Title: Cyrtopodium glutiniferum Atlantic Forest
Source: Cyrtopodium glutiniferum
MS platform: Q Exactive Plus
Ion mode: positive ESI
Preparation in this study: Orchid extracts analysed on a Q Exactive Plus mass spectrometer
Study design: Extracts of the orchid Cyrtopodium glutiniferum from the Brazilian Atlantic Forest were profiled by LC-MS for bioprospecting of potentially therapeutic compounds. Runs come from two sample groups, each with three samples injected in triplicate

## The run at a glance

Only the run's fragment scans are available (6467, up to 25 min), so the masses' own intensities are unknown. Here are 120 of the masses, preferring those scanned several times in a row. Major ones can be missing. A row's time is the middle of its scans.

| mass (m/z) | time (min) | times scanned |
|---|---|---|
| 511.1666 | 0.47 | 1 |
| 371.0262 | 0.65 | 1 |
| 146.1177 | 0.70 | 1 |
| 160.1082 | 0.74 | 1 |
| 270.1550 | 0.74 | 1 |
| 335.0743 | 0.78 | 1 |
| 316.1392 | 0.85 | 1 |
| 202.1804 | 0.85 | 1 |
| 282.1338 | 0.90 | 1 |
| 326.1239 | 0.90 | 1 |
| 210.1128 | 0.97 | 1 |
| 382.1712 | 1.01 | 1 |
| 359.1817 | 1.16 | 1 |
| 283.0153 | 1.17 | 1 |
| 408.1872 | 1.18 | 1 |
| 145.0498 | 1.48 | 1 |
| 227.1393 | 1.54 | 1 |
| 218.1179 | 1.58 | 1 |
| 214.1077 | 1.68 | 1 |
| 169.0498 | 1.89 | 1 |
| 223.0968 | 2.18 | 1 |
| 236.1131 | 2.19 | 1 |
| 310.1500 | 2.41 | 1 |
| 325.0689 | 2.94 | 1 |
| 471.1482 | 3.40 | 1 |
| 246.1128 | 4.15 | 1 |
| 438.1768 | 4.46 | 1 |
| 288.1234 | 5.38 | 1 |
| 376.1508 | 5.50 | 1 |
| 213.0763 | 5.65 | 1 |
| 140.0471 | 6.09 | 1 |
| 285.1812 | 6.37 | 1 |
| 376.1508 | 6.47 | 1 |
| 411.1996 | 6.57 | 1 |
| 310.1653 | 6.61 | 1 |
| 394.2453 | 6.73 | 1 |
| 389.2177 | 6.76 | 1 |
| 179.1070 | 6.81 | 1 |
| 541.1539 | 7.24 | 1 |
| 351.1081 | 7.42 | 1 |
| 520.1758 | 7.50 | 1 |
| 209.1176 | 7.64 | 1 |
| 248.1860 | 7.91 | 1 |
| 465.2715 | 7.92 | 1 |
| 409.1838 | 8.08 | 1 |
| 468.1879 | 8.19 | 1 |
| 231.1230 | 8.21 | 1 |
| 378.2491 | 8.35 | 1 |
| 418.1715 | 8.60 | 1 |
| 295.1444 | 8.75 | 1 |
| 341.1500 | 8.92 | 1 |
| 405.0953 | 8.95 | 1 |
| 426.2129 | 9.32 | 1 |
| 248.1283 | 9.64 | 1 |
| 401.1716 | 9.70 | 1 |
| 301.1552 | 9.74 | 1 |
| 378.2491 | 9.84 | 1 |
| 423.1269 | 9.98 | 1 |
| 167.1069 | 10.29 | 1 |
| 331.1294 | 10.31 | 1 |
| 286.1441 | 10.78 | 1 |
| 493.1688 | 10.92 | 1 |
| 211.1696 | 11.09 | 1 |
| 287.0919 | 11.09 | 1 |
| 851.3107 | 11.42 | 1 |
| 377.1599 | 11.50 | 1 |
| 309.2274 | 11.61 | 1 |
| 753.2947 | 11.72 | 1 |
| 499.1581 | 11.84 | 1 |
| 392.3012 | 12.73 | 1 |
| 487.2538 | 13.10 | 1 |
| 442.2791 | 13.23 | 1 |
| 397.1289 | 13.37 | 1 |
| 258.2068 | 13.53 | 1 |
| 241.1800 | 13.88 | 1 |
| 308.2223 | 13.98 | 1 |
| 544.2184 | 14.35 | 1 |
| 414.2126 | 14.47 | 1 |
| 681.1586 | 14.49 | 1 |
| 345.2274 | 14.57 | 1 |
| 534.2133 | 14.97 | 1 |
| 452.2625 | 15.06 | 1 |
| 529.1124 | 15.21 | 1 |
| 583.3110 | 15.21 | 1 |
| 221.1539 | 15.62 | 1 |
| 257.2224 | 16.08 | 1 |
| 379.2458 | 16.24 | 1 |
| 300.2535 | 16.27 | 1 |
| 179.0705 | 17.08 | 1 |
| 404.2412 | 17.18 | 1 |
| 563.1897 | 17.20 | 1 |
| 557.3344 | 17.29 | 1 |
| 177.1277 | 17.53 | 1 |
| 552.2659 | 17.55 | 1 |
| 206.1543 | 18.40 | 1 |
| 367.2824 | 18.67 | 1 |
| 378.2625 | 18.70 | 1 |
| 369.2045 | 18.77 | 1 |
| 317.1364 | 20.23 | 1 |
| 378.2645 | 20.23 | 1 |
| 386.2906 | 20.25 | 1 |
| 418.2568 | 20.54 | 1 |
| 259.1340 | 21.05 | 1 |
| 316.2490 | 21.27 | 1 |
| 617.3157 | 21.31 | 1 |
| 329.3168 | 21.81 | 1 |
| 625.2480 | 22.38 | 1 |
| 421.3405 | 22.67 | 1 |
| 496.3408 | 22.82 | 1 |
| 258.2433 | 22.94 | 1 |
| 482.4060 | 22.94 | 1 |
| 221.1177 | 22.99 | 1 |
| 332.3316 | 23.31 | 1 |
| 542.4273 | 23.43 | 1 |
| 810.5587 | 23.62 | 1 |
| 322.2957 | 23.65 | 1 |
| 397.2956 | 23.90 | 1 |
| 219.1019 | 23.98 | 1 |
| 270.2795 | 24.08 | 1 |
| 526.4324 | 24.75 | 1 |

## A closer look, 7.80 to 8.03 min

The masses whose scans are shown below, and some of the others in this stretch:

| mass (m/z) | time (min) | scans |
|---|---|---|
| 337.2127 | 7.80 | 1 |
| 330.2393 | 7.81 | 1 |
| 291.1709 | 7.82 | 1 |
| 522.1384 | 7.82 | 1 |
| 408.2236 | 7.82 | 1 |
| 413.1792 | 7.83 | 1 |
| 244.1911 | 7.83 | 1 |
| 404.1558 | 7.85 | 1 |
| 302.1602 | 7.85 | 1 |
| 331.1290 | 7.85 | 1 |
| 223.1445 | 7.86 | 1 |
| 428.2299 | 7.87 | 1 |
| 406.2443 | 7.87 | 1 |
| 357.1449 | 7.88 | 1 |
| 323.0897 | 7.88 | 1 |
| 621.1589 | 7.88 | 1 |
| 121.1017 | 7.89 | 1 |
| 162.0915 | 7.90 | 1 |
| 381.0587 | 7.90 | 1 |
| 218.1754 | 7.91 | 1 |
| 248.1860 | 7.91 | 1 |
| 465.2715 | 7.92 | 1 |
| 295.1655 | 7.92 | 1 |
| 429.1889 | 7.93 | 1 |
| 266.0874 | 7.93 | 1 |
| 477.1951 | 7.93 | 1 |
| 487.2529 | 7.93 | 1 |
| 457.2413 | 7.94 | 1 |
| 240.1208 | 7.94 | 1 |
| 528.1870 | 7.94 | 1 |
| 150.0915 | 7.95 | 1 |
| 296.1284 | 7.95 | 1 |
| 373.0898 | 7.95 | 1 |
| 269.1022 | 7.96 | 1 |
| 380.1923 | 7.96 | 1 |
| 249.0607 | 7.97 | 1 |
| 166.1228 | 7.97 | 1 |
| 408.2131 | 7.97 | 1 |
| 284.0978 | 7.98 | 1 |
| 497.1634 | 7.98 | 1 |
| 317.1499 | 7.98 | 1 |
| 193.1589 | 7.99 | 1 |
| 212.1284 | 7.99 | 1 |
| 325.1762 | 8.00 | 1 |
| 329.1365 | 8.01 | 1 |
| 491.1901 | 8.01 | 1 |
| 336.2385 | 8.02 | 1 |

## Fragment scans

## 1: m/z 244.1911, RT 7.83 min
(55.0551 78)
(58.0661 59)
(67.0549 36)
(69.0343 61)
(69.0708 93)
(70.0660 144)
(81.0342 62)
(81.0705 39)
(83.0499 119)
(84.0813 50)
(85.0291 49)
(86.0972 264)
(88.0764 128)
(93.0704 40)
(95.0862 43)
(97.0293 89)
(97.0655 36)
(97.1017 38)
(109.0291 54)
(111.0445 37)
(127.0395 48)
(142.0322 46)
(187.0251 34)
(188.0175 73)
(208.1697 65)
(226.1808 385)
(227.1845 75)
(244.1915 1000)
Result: Ion formula C13H26NO3+; adduct and structure open. Confidence 0.99.

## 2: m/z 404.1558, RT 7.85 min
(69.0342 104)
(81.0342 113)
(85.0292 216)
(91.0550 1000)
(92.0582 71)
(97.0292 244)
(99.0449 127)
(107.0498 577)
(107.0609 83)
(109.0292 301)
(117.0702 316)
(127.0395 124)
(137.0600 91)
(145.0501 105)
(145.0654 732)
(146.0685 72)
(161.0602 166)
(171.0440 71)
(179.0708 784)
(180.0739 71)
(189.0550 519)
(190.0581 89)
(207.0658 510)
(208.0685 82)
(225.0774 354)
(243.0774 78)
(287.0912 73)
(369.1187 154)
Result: Ion formula C17H26NO10+; adduct and structure open. Confidence 0.99.

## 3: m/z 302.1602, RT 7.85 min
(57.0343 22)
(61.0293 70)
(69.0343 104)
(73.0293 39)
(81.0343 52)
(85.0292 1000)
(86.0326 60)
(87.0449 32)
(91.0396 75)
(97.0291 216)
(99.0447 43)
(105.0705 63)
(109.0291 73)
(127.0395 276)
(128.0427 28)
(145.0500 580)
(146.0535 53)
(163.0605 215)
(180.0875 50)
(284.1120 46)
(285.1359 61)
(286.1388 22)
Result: Phenylethyl 2-Glucoside, C14H20O6, [M+NH4]+, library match (level 2). SMILES OCC1OC(OCCc2ccccc2)C(O)C(O)C1O No standard was run, so an isomer is possible. Belongs to Organic oxygen compounds / Organooxygen compounds.

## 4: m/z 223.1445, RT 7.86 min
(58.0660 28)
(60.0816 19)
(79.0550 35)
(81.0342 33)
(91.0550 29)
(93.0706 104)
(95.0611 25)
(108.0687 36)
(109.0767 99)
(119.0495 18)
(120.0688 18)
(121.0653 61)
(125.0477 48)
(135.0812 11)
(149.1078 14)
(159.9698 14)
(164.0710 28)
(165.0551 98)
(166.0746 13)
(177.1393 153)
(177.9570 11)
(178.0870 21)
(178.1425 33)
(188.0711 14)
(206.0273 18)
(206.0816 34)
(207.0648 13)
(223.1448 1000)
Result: Ion formula C12H19N2O2+; adduct and structure open. Confidence 0.98.

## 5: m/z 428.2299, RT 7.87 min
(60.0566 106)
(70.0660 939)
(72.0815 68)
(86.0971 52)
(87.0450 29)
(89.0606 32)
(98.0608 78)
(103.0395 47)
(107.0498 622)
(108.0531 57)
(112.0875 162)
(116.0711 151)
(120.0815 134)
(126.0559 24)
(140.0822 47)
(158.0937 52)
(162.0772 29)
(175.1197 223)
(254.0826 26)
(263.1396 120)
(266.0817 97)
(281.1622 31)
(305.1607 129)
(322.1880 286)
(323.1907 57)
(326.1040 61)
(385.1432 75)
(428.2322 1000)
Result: Ion C22H30N5O4+, likely [M+H]+ of C22H29N5O4; structure open. Confidence 0.94. Likely class: Carboxylic acids and derivatives.

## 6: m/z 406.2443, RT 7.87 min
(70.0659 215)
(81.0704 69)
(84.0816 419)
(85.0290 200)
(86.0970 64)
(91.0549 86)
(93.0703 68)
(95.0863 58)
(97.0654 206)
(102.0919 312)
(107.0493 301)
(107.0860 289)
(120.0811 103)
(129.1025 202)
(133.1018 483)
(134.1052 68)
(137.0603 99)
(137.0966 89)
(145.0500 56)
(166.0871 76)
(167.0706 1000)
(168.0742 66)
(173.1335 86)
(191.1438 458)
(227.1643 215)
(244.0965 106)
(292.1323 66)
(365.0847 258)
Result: Ion formula C19H36NO8+; adduct and structure open. Confidence 1.00.

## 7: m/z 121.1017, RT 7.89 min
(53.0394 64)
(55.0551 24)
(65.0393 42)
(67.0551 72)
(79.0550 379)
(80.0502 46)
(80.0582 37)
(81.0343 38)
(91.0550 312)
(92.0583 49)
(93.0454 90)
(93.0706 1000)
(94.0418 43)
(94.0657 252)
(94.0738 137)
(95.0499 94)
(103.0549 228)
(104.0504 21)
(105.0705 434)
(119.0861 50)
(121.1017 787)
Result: Ion formula C9H13+; adduct and structure open. Confidence 0.96.

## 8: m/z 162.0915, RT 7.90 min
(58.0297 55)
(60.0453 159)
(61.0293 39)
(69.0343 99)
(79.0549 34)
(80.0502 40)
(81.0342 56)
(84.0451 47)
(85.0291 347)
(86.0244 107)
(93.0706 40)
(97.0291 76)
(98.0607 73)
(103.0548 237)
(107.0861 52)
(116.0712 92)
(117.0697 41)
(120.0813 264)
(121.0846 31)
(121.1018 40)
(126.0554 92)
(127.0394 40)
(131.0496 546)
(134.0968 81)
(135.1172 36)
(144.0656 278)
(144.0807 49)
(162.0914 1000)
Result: Ion formula C10H12NO+; adduct and structure open. Confidence 0.99.

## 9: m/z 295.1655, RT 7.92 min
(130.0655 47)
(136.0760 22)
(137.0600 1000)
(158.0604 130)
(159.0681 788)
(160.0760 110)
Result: Tentative composition C15H23N2O4+. Confidence 0.61.

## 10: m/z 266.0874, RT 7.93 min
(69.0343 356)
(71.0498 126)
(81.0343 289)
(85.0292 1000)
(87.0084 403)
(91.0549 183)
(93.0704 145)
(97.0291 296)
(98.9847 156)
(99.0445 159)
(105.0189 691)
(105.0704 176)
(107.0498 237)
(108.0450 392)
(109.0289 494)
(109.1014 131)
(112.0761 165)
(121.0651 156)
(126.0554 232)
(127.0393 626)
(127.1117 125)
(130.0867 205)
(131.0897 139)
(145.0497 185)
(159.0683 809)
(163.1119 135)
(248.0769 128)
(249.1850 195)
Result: Mass differences fit H2O to 248.0769. Ion C9H16NO8+, likely [M+H]+ of C9H15NO8; structure open. Confidence 0.80.
Ranked candidates for C9H15NO8 [M+H]+: 0.10 NC1OC(COC(=O)CC(=O)O)C(O)C(O)C1O (in silico); 0.03 NC1C(O)OC(COC(=O)CC(=O)O)C(O)C1O (in silico); 0.87 not listed

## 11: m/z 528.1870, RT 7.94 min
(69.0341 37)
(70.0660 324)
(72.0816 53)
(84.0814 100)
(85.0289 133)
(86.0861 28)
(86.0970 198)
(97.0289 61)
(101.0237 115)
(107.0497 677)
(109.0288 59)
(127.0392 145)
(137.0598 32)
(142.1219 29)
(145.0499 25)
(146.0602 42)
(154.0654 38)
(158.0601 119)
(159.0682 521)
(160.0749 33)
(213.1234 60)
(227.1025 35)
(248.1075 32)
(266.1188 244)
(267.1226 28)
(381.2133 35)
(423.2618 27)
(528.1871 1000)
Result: By mass alone: 127.0392 C6H7O3+, 107.0497 C7H7O+, 101.0237 C4H5O3+, 86.0970 C5H12N+, 85.0289 C4H5O2+.

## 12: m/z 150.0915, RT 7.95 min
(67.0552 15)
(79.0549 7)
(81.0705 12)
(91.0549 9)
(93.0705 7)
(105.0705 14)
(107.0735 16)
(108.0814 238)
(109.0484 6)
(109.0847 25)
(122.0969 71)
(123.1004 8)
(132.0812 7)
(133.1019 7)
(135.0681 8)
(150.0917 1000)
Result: Ion formula C9H12NO+; adduct and structure open. Confidence 1.00.

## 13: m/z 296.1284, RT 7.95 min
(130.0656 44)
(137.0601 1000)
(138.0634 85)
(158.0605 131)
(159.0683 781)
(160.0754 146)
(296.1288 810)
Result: Ion C18H18NO3+, likely [M+H]+ of C18H17NO3; structure open. Confidence 0.99.

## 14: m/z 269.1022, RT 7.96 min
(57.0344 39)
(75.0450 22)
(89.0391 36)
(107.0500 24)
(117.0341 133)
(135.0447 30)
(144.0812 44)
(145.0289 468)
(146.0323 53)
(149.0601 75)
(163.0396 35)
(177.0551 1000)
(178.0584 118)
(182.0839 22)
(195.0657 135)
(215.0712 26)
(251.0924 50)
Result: Ion C13H17O6+, likely [M+H]+ of C13H16O6; structure open. Confidence 0.96. Likely class: Cinnamic acids and derivatives.
Ranked candidates for C13H16O6 [M+H]+: 0.14 COc1cc(C=CC(=O)O)ccc1OCC(O)CO; 0.86 not listed

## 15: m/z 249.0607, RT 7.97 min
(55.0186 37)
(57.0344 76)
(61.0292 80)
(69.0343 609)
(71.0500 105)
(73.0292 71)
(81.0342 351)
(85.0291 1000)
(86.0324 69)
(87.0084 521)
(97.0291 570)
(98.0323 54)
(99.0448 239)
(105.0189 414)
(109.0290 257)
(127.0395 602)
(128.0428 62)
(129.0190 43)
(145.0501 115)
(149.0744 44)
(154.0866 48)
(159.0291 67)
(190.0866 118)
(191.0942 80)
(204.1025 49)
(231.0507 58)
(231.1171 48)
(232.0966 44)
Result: Ion formula C9H13O8+; adduct and structure open. Confidence 1.00.

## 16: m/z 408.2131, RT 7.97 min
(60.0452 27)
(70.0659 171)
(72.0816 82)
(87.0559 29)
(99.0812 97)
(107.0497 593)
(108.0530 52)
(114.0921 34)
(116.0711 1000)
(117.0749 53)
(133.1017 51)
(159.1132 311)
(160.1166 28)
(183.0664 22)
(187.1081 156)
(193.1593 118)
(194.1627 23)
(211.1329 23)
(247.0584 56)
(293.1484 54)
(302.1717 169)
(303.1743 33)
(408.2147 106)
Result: Ion C20H30N3O6+, likely [M+H]+ of C20H29N3O6; structure open. Confidence 0.93. Likely class: Carboxylic acids and derivatives.

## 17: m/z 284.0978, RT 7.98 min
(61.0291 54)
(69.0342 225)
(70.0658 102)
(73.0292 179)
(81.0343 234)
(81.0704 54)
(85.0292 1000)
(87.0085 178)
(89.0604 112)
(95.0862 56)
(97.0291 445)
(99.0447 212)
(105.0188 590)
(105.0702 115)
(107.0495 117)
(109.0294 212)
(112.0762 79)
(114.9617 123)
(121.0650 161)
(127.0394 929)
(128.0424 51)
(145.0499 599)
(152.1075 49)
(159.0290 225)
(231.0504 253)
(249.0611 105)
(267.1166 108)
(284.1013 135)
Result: Ion C9H18NO9+, likely [M+NH4]+ of C9H14O9; structure open. Confidence 0.95.
Ranked candidates for C9H14O9 [M+NH4]+: 0.21 O=C(O)CC(=O)OCC1OC(O)C(O)C(O)C1O; 0.79 not listed

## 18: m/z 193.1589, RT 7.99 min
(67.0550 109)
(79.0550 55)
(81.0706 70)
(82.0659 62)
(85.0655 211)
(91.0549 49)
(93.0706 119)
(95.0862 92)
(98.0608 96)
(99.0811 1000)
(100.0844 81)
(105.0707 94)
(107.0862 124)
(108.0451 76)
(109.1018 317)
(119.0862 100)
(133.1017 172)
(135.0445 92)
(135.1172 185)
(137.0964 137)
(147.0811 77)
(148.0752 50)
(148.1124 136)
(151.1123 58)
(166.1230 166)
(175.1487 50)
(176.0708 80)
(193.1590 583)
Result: Ion formula C13H21O+; adduct and structure open. Confidence 1.00.

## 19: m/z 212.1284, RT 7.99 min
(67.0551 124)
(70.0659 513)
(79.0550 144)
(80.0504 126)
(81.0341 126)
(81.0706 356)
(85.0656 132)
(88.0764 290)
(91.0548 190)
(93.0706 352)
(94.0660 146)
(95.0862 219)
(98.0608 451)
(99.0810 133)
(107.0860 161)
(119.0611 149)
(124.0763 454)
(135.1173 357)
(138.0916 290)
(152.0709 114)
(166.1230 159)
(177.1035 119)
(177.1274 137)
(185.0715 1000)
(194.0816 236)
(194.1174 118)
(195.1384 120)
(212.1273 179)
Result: Mass differences fit H2O to 194.1174, CH2O2 to 166.1230. Ion formula C11H18NO3+; adduct and structure open. Confidence 1.00.

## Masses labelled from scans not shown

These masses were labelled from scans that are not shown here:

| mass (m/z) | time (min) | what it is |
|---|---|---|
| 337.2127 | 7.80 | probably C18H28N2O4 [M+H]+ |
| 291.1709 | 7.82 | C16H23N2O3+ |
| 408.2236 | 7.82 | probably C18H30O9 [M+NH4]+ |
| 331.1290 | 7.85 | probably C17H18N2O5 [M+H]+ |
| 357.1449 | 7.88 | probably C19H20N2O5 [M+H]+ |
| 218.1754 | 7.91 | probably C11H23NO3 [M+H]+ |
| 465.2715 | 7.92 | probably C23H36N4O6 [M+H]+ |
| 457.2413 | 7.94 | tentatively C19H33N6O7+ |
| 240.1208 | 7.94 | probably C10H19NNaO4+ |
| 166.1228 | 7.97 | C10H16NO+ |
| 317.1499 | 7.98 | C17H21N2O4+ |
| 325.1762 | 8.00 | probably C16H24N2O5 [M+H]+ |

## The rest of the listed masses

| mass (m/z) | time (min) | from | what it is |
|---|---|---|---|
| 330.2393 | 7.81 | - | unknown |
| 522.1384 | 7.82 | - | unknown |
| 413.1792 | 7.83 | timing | probably [M+Na]+ of the molecule that gives 408.2236 (C18H30O9) |
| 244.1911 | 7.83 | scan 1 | C13H26NO3+ |
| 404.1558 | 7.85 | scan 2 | C17H26NO10+ |
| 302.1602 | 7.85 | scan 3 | putatively Phenylethyl 2-Glucoside or an isomer, C14H20O6 [M+NH4]+ |
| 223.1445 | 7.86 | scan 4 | C12H19N2O2+ |
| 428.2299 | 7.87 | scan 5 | probably C22H29N5O4 [M+H]+ |
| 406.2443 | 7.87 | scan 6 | C19H36NO8+ |
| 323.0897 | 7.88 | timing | probably [M+K]+ of the molecule that gives 302.1602 (putatively Phenylethyl 2-Glucoside or an isomer) |
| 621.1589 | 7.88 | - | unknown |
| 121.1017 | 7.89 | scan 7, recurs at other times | C9H13+ (perhaps background, or a peak's tail) |
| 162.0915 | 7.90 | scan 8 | C10H12NO+ |
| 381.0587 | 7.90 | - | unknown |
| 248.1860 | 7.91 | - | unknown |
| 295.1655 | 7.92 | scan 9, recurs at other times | tentatively C15H23N2O4+ (perhaps background, or a peak's tail) |
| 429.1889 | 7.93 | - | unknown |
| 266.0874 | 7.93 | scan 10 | probably C9H15NO8 [M+H]+ |
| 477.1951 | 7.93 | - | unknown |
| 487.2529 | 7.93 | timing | probably [M+Na]+ of the molecule that gives 465.2715 (C23H36N4O6) |
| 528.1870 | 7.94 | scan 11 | unknown |
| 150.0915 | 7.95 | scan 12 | C9H12NO+ |
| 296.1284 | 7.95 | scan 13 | probably C18H17NO3 [M+H]+ |
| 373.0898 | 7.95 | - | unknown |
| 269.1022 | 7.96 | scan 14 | probably C13H16O6 [M+H]+ |
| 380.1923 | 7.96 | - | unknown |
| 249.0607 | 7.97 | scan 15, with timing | probably [M+H-H2O]+ of the molecule that gives 284.0978 (C9H14O9) |
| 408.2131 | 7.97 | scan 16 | probably C20H29N3O6 [M+H]+ |
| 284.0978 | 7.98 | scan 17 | probably C9H14O9 [M+NH4]+ |
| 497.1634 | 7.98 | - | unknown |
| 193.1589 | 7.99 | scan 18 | C13H21O+ |
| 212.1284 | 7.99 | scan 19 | C11H18NO3+ |
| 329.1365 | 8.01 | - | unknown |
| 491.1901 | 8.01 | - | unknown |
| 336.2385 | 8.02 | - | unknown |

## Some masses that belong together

- At 7.82 min, 2 masses probably come from one molecule, C18H30O9: 408.2236 [M+NH4]+ and 413.1792 [M+Na]+.
- At 7.85 min, 2 masses probably come from one molecule, putatively Phenylethyl 2-Glucoside or an isomer (C14H20O6): 302.1602 [M+NH4]+ and 323.0897 [M+K]+.
- At 7.92 min, 2 masses probably come from one molecule, C23H36N4O6: 465.2715 [M+H]+ and 487.2529 [M+Na]+.
- At 7.98 min, 2 masses probably come from one molecule, C9H14O9: 284.0978 [M+NH4]+ and 249.0607 [M+H-H2O]+.